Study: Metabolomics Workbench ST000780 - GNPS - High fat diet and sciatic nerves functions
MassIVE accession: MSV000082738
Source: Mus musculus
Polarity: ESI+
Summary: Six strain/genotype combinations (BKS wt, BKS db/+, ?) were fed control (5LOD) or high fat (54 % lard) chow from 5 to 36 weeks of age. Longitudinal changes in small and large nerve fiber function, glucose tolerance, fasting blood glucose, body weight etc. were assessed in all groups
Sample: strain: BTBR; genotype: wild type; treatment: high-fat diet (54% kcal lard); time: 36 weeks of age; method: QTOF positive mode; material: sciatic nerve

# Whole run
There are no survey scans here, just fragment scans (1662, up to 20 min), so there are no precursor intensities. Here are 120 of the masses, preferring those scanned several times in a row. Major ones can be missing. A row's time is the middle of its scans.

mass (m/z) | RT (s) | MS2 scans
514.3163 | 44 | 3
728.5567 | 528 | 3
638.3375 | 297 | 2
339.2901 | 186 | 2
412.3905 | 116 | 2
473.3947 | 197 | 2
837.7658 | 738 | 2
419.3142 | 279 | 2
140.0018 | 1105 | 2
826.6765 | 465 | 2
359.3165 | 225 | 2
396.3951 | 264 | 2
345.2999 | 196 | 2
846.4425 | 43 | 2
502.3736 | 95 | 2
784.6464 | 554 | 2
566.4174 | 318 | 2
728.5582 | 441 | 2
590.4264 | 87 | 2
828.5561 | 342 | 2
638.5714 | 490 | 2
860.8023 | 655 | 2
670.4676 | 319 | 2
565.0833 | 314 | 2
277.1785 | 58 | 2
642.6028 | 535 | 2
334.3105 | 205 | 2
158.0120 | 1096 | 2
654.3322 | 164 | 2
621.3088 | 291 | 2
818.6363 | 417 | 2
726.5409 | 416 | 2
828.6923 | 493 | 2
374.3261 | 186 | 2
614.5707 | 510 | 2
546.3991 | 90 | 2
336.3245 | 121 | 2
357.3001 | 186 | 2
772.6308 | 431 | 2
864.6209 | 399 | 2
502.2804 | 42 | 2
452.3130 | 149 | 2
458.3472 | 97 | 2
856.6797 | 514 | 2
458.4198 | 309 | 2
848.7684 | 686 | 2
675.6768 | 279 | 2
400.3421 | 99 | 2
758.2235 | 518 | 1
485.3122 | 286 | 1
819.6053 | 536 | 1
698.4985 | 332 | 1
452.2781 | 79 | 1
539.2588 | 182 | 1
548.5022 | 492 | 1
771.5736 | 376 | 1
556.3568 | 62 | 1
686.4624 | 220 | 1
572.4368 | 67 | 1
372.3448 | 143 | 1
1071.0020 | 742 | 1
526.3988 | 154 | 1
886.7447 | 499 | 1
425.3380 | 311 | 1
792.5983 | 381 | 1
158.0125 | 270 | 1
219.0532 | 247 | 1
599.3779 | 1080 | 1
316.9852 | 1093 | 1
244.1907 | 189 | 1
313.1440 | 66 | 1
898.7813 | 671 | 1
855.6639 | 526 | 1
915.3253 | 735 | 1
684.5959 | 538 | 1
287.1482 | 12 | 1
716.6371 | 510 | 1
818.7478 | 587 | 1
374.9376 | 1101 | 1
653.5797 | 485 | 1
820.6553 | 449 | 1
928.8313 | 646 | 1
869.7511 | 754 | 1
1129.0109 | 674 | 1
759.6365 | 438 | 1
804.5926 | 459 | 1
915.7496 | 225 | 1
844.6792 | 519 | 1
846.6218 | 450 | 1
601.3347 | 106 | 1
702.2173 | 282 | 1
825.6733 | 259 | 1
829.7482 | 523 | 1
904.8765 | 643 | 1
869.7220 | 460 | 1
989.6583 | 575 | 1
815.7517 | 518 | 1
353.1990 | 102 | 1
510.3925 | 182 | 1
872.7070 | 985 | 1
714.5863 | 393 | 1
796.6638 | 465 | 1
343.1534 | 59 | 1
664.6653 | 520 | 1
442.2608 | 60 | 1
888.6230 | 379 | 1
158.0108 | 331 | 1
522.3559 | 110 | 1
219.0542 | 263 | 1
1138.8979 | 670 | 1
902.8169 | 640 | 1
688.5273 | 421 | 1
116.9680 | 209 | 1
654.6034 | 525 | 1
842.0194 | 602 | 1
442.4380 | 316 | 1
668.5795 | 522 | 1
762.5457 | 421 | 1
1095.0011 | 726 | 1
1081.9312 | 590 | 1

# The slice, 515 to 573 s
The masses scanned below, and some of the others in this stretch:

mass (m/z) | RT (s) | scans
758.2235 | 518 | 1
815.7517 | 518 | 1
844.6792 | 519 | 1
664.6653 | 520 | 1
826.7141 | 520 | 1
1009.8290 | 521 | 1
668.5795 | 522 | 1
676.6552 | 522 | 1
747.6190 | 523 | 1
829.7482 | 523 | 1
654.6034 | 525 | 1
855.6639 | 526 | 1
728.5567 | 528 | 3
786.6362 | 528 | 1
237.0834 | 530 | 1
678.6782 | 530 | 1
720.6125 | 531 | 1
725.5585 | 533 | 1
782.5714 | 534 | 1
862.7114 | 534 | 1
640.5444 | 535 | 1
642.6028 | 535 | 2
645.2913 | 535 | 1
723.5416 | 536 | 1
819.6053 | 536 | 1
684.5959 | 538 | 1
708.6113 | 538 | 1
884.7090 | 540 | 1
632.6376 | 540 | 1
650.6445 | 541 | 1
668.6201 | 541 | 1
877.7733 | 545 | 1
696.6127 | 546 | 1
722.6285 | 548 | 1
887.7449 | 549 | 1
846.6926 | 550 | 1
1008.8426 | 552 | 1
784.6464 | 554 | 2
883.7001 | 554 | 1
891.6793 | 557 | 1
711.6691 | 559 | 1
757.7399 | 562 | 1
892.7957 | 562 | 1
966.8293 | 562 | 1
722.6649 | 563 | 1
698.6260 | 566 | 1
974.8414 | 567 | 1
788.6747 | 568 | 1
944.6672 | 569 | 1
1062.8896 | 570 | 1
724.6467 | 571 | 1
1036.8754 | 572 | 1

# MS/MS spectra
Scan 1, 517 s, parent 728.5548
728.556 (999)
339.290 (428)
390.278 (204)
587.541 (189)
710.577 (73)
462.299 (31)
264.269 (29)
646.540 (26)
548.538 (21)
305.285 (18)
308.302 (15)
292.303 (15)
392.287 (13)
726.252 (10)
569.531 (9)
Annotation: C41H79NO7P+; most likely C41H78NO7P as [M+H]+. No structure assigned. Likely class: Glycerophospholipids.
Annotated peaks:
- m/z 264.269 C18H34N+
- m/z 305.285 C21H37O+
- m/z 339.290 C21H39O3+
- m/z 462.299 C23H45NO6P+
- m/z 548.538 C36H70NO2+
- m/z 587.541 C39H71O3+
- m/z 728.556 C41H79NO7P+ precursor

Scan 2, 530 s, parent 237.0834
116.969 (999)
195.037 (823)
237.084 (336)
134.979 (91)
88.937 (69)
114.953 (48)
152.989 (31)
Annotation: Reads as inorganic or metal-containing ion.

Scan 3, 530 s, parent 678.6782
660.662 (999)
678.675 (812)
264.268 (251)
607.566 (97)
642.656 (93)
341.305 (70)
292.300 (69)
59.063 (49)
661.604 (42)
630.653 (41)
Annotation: A weak lead: Cer 44:1;O2, C44H87NO3, [M+H]+.
Annotated peaks:
- m/z 264.268 C18H34N+
- m/z 292.300 C20H38N+
- m/z 341.305 C21H41O3+
- m/z 630.653 C43H84NO+
- m/z 642.656 C44H84NO+
- m/z 660.662 C44H86NO2+
- m/z 678.675 C44H88NO3+ precursor

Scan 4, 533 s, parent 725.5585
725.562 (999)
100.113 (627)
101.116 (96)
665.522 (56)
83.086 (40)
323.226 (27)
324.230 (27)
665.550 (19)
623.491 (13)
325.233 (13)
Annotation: By mass alone: 100.113 C6H14N+, 83.086 C6H11+. Formula: undetermined. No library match.

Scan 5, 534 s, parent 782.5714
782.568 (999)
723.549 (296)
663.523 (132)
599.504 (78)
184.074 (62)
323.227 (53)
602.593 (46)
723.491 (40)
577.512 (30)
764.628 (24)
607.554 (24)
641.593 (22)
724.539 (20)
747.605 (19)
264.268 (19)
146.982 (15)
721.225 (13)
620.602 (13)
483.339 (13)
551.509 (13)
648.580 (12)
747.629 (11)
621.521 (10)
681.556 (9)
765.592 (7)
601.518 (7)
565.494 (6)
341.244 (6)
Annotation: Best ion formula, uncertain: C44H81NO8P+.
Annotated peaks:
- m/z 184.074 C5H15NO4P+
- m/z 264.268 C18H34N+
- m/z 323.227 C22H29NO+•
- m/z 599.504 C39H67O4+
- m/z 782.568 C44H81NO8P+ precursor

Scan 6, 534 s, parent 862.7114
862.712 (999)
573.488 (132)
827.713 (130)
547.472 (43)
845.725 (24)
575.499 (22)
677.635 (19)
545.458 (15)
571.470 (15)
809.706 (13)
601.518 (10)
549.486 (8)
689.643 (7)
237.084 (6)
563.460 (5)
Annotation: Lipid HexCer 44:1;O2 (C50H97NO8, [M+Na]+); chains and positions are not fixed. Another ion of the same compound would help confirm this.
Annotated peaks:
- m/z 545.458 C33H62NaO4+
- m/z 571.470 C35H64NaO4+
- m/z 573.488 C35H66NaO4+
- m/z 575.499 C35H68NaO4+
- m/z 601.518 C37H70NaO4+
- m/z 862.712 C50H97NNaO8+ precursor

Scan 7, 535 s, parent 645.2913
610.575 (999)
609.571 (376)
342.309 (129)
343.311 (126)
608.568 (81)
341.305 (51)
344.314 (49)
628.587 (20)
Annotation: Best ion formula, uncertain: C38H42N2NaO6+. Much of the strong signal is not assigned to this ion.

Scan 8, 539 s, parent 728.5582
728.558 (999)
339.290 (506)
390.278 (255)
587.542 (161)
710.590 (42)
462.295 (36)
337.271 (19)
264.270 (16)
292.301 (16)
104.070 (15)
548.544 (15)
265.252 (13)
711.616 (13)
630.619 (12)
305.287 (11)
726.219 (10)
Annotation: C41H79NO7P+; most likely C41H78NO7P as [M+H]+. No structure assigned. Likely class: Glycerophospholipids.
Annotated peaks:
- m/z 339.290 C21H39O3+
- m/z 587.542 C39H71O3+
- m/z 728.558 C41H79NO7P+ precursor

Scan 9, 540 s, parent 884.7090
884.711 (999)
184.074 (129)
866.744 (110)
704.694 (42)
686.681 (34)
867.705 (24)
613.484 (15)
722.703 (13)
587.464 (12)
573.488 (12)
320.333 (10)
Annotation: Best ion formula, uncertain: C51H99NO8P+.
Annotated peaks:
- m/z 184.074 C5H15NO4P+
- m/z 320.333 C22H42N+
- m/z 573.488 C37H65O4+
- m/z 686.681 C46H88NO2+
- m/z 704.694 C46H90NO3+
- m/z 722.703 C46H92NO4+
- m/z 867.705 C51H98NO7P+•
- m/z 884.711 C51H99NO8P+ precursor

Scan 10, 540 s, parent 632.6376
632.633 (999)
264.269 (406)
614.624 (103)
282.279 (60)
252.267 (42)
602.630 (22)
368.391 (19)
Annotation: C42H82NO2+; most likely C42H83NO3 as [M+H-H2O]+. No structure assigned. Likely class: Sphingolipids.
Annotated peaks:
- m/z 252.267 C17H34N+
- m/z 264.269 C18H34N+
- m/z 282.279 C18H36NO+
- m/z 368.391 C24H50NO+
- m/z 614.624 C42H80NO+
- m/z 632.633 C42H82NO2+ precursor

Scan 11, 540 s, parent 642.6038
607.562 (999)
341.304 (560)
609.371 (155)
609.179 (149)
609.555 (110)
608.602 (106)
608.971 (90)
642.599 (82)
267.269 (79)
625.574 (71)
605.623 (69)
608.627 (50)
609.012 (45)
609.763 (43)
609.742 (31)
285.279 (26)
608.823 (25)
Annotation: Lipid: DG 18:0_18:0 (C39H76O5, [M+NH4]+).
Annotated peaks:
- m/z 267.269 C18H35O+
- m/z 341.304 C21H41O3+
- m/z 625.574 C39H77O5+
- m/z 642.599 C39H80NO5+ precursor

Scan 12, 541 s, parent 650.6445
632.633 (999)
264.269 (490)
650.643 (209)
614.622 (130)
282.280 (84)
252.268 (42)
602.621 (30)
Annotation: Comes out with scan 10, and the two masses fit one molecule, C42H83NO3, as [M+H-H2O]+ there and [M+H]+ here. [M+H]+ of Cer 18:1;O2/24:0, C42H83NO3 (rule-based lipid annotation).
Annotated peaks:
- m/z 252.268 C17H34N+
- m/z 264.269 C18H34N+
- m/z 282.280 C18H36NO+
- m/z 614.622 C42H80NO+
- m/z 632.633 C42H82NO2+
- m/z 650.643 C42H84NO3+ precursor

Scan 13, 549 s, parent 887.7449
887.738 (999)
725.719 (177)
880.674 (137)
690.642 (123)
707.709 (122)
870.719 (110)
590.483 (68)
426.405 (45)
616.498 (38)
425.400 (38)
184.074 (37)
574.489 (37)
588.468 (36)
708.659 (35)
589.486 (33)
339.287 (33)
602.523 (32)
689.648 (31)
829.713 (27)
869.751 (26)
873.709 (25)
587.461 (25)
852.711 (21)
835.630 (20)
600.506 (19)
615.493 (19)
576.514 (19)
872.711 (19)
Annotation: Best ion formula, uncertain: C55H100NO7+. What was isolated is the M+1 isotope of that ion.

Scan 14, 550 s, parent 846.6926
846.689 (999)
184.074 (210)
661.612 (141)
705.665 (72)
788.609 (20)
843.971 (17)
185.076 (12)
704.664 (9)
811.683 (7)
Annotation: Fragments are those of a phosphatidylcholine. Mass fits PC 40:0, C48H96NO8P, as [M+H]+.
Annotated peaks:
- m/z 184.074 C5H15NO4P+
- m/z 661.612 C43H81O4+
- m/z 704.664 C42H91NO4P+
- m/z 846.689 C48H97NO8P+ precursor

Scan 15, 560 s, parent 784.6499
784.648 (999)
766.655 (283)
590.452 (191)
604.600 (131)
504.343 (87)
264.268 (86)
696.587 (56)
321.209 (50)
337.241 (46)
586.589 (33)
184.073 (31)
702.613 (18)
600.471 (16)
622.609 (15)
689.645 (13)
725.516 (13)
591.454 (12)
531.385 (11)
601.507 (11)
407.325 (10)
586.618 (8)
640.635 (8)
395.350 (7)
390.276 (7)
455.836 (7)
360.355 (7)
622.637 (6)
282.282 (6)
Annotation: Best ion formula, uncertain: C49H86NO6+. A better scan would help confirm this.
Annotated peaks:
- m/z 264.268 C18H34N+
- m/z 321.209 C22H27NO+•
- m/z 337.241 C23H31NO+•
- m/z 504.343 C30H48O6+•
- m/z 586.589 C40H76NO+
- m/z 590.452 C36H62O6+•
- m/z 604.600 C40H78NO2+
- m/z 696.587 C49H76O2+•
- m/z 784.648 C49H86NO6+ precursor

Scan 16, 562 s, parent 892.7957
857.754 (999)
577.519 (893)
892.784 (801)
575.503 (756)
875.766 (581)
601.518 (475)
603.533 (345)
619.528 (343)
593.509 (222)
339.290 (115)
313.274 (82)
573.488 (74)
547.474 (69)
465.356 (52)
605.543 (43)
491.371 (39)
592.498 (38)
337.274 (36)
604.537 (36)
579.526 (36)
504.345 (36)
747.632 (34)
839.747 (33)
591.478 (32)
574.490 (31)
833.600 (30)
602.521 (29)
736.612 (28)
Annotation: C55H106NO7+; most likely C55H102O7 as [M+NH4]+. No structure assigned. Likely class: Glycerolipids.
Annotated peaks:
- m/z 313.274 C19H37O3+
- m/z 339.290 C21H39O3+
- m/z 465.356 C28H49O5+
- m/z 547.474 C35H63O4+
- m/z 575.503 C37H67O4+
- m/z 577.519 C37H69O4+
- m/z 603.533 C39H71O4+
- m/z 619.528 C39H71O5+
- m/z 857.754 C55H101O6+
- m/z 875.766 C55H103O7+

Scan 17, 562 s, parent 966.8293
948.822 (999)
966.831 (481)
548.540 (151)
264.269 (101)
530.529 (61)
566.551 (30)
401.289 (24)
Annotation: C58H112NO9+; most likely C58H111NO9 as [M+H]+. No structure assigned.
Structure candidates for C58H111NO9 [M+H]+, most likely first:
- CCCCCCCCCCCCCC=CC(O)C(COC1OC(CO)C(O)C(O)C1OC(=O)CCCCCCCCCCCCCCC)NC(=O)CCCCCCCCCCCCCCCCC (in silico): 17%
- CCCCCCCCCCCCCC=CC(O)C(COC1OC(COC(=O)CCCCCCCCCCCCCCC)C(O)C(O)C1O)NC(=O)CCCCCCCCCCCCCCCCC (in silico): 3%
- other: 80%
Annotated peaks:
- m/z 264.269 C18H34N+
- m/z 548.540 C36H70NO2+
- m/z 948.822 C58H110NO8+
- m/z 966.831 C58H112NO9+ precursor

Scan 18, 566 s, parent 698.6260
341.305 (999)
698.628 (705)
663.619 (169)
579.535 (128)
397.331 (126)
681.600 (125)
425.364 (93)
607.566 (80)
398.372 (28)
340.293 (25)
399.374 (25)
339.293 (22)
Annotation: The ion is C42H84NO6+. Likely class: Glycerolipids.
Annotated peaks:
- m/z 341.305 C21H41O3+
- m/z 397.331 C24H45O4+
- m/z 425.364 C26H49O4+
- m/z 579.535 C37H71O4+
- m/z 607.566 C39H75O4+
- m/z 681.600 C42H81O6+
- m/z 698.628 C42H84NO6+ precursor

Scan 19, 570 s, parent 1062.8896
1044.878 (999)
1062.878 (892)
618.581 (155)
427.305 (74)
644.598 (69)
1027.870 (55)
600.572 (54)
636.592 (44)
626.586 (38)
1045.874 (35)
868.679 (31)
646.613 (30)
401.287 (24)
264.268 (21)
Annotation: C64H120NO10+; most likely C64H119NO10 as [M+H]+. No structure assigned. Likely class: Sphingolipids. A better scan would help confirm this.
Structure candidates for C64H119NO10 [M+H]+, most likely first:
- CCCCCCC=CCCCCCCCCCC(=O)OC1C(OCC(NC(=O)C(O)CCCCCCCCCCC=CCCCCCCCC)C(O)C=CCCCCCCCCCCCCC)OC(CO)C(O)C1O: 40%
- CCCCCCC=CCCCCCCCCCC(=O)OC1C(OCC(NC(=O)C(O)CCCCCCCCCCCCC=CCCCCCCCC)C(O)C=CCCCCCCCCCCC)OC(CO)C(O)C1O: 11%
- other: 49%
Annotated peaks:
- m/z 427.305 C24H43O6+
- m/z 600.572 C40H74NO2+
- m/z 618.581 C40H76NO3+
- m/z 636.592 C40H78NO4+
- m/z 644.598 C42H78NO3+
- m/z 1044.878 C64H118NO9+

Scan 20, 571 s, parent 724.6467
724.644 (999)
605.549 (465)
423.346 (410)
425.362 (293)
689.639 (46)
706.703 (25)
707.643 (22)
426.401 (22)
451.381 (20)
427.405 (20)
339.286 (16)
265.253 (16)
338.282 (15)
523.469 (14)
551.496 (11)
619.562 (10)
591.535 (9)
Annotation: C44H86NO6+; most likely C44H82O6 as [M+NH4]+. No structure assigned. Likely class: Glycerolipids.
Annotated peaks:
- m/z 423.346 C26H47O4+
- m/z 425.362 C26H49O4+
- m/z 451.381 C28H51O4+
- m/z 605.549 C39H73O4+
- m/z 724.644 C44H86NO6+ precursor

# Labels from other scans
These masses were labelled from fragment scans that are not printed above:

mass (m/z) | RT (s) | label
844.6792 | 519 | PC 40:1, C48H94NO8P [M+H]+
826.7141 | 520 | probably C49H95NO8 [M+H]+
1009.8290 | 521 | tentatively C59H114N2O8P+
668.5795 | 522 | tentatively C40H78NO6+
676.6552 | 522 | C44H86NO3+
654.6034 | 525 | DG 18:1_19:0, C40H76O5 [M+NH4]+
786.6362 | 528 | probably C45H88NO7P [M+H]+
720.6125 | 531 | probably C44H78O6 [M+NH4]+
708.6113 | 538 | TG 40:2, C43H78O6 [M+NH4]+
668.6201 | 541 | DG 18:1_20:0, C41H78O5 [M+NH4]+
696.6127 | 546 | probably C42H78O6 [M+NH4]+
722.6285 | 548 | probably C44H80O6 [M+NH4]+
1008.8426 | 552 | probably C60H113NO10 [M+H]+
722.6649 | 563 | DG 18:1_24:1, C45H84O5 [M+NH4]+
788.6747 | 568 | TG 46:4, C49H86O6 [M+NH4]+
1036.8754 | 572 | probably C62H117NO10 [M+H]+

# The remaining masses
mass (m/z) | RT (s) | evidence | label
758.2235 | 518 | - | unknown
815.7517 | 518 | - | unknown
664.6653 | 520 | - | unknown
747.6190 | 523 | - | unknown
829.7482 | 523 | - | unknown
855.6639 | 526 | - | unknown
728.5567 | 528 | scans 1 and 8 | probably C41H78NO7P [M+H]+
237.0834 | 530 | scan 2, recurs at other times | probably an inorganic or metal-containing ion (perhaps background, or a peak's tail)
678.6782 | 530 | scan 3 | tentatively Cer 44:1;O2, C44H87NO3 [M+H]+
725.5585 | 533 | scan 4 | unknown
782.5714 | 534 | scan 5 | tentatively C44H81NO8P+
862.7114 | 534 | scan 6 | likely HexCer 44:1;O2, C50H97NO8 [M+Na]+
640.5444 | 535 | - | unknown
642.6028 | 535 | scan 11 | DG 18:0_18:0, C39H76O5 [M+NH4]+
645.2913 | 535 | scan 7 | tentatively C38H42N2NaO6+ (the spectrum may be mixed)
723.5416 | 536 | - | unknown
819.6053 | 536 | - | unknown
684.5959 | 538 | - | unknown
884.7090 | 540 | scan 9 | tentatively C51H99NO8P+
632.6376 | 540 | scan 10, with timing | probably [M+H-H2O]+ of the molecule that gives 650.6445 (Cer 18:1;O2/24:0)
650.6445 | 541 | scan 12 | Cer 18:1;O2/24:0, C42H83NO3 [M+H]+
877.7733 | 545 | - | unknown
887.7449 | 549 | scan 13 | perhaps an isotope peak of C55H100NO7+
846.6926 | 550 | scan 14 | PC 40:0, C48H96NO8P [M+H]+
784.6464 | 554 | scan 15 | tentatively C49H86NO6+
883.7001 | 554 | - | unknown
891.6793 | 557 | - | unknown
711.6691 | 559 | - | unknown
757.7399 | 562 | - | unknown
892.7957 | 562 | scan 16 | probably C55H102O7 [M+NH4]+
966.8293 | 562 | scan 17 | probably C58H111NO9 [M+H]+
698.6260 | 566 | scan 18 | C42H84NO6+
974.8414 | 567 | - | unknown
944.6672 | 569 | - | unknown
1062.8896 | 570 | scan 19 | probably C64H119NO10 [M+H]+
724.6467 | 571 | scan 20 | probably C44H82O6 [M+NH4]+

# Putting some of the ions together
- At 541 s, 2 masses probably come from one molecule, Cer 18:1;O2/24:0 (C42H83NO3): 650.6445 [M+H]+ and 632.6376 [M+H-H2O]+.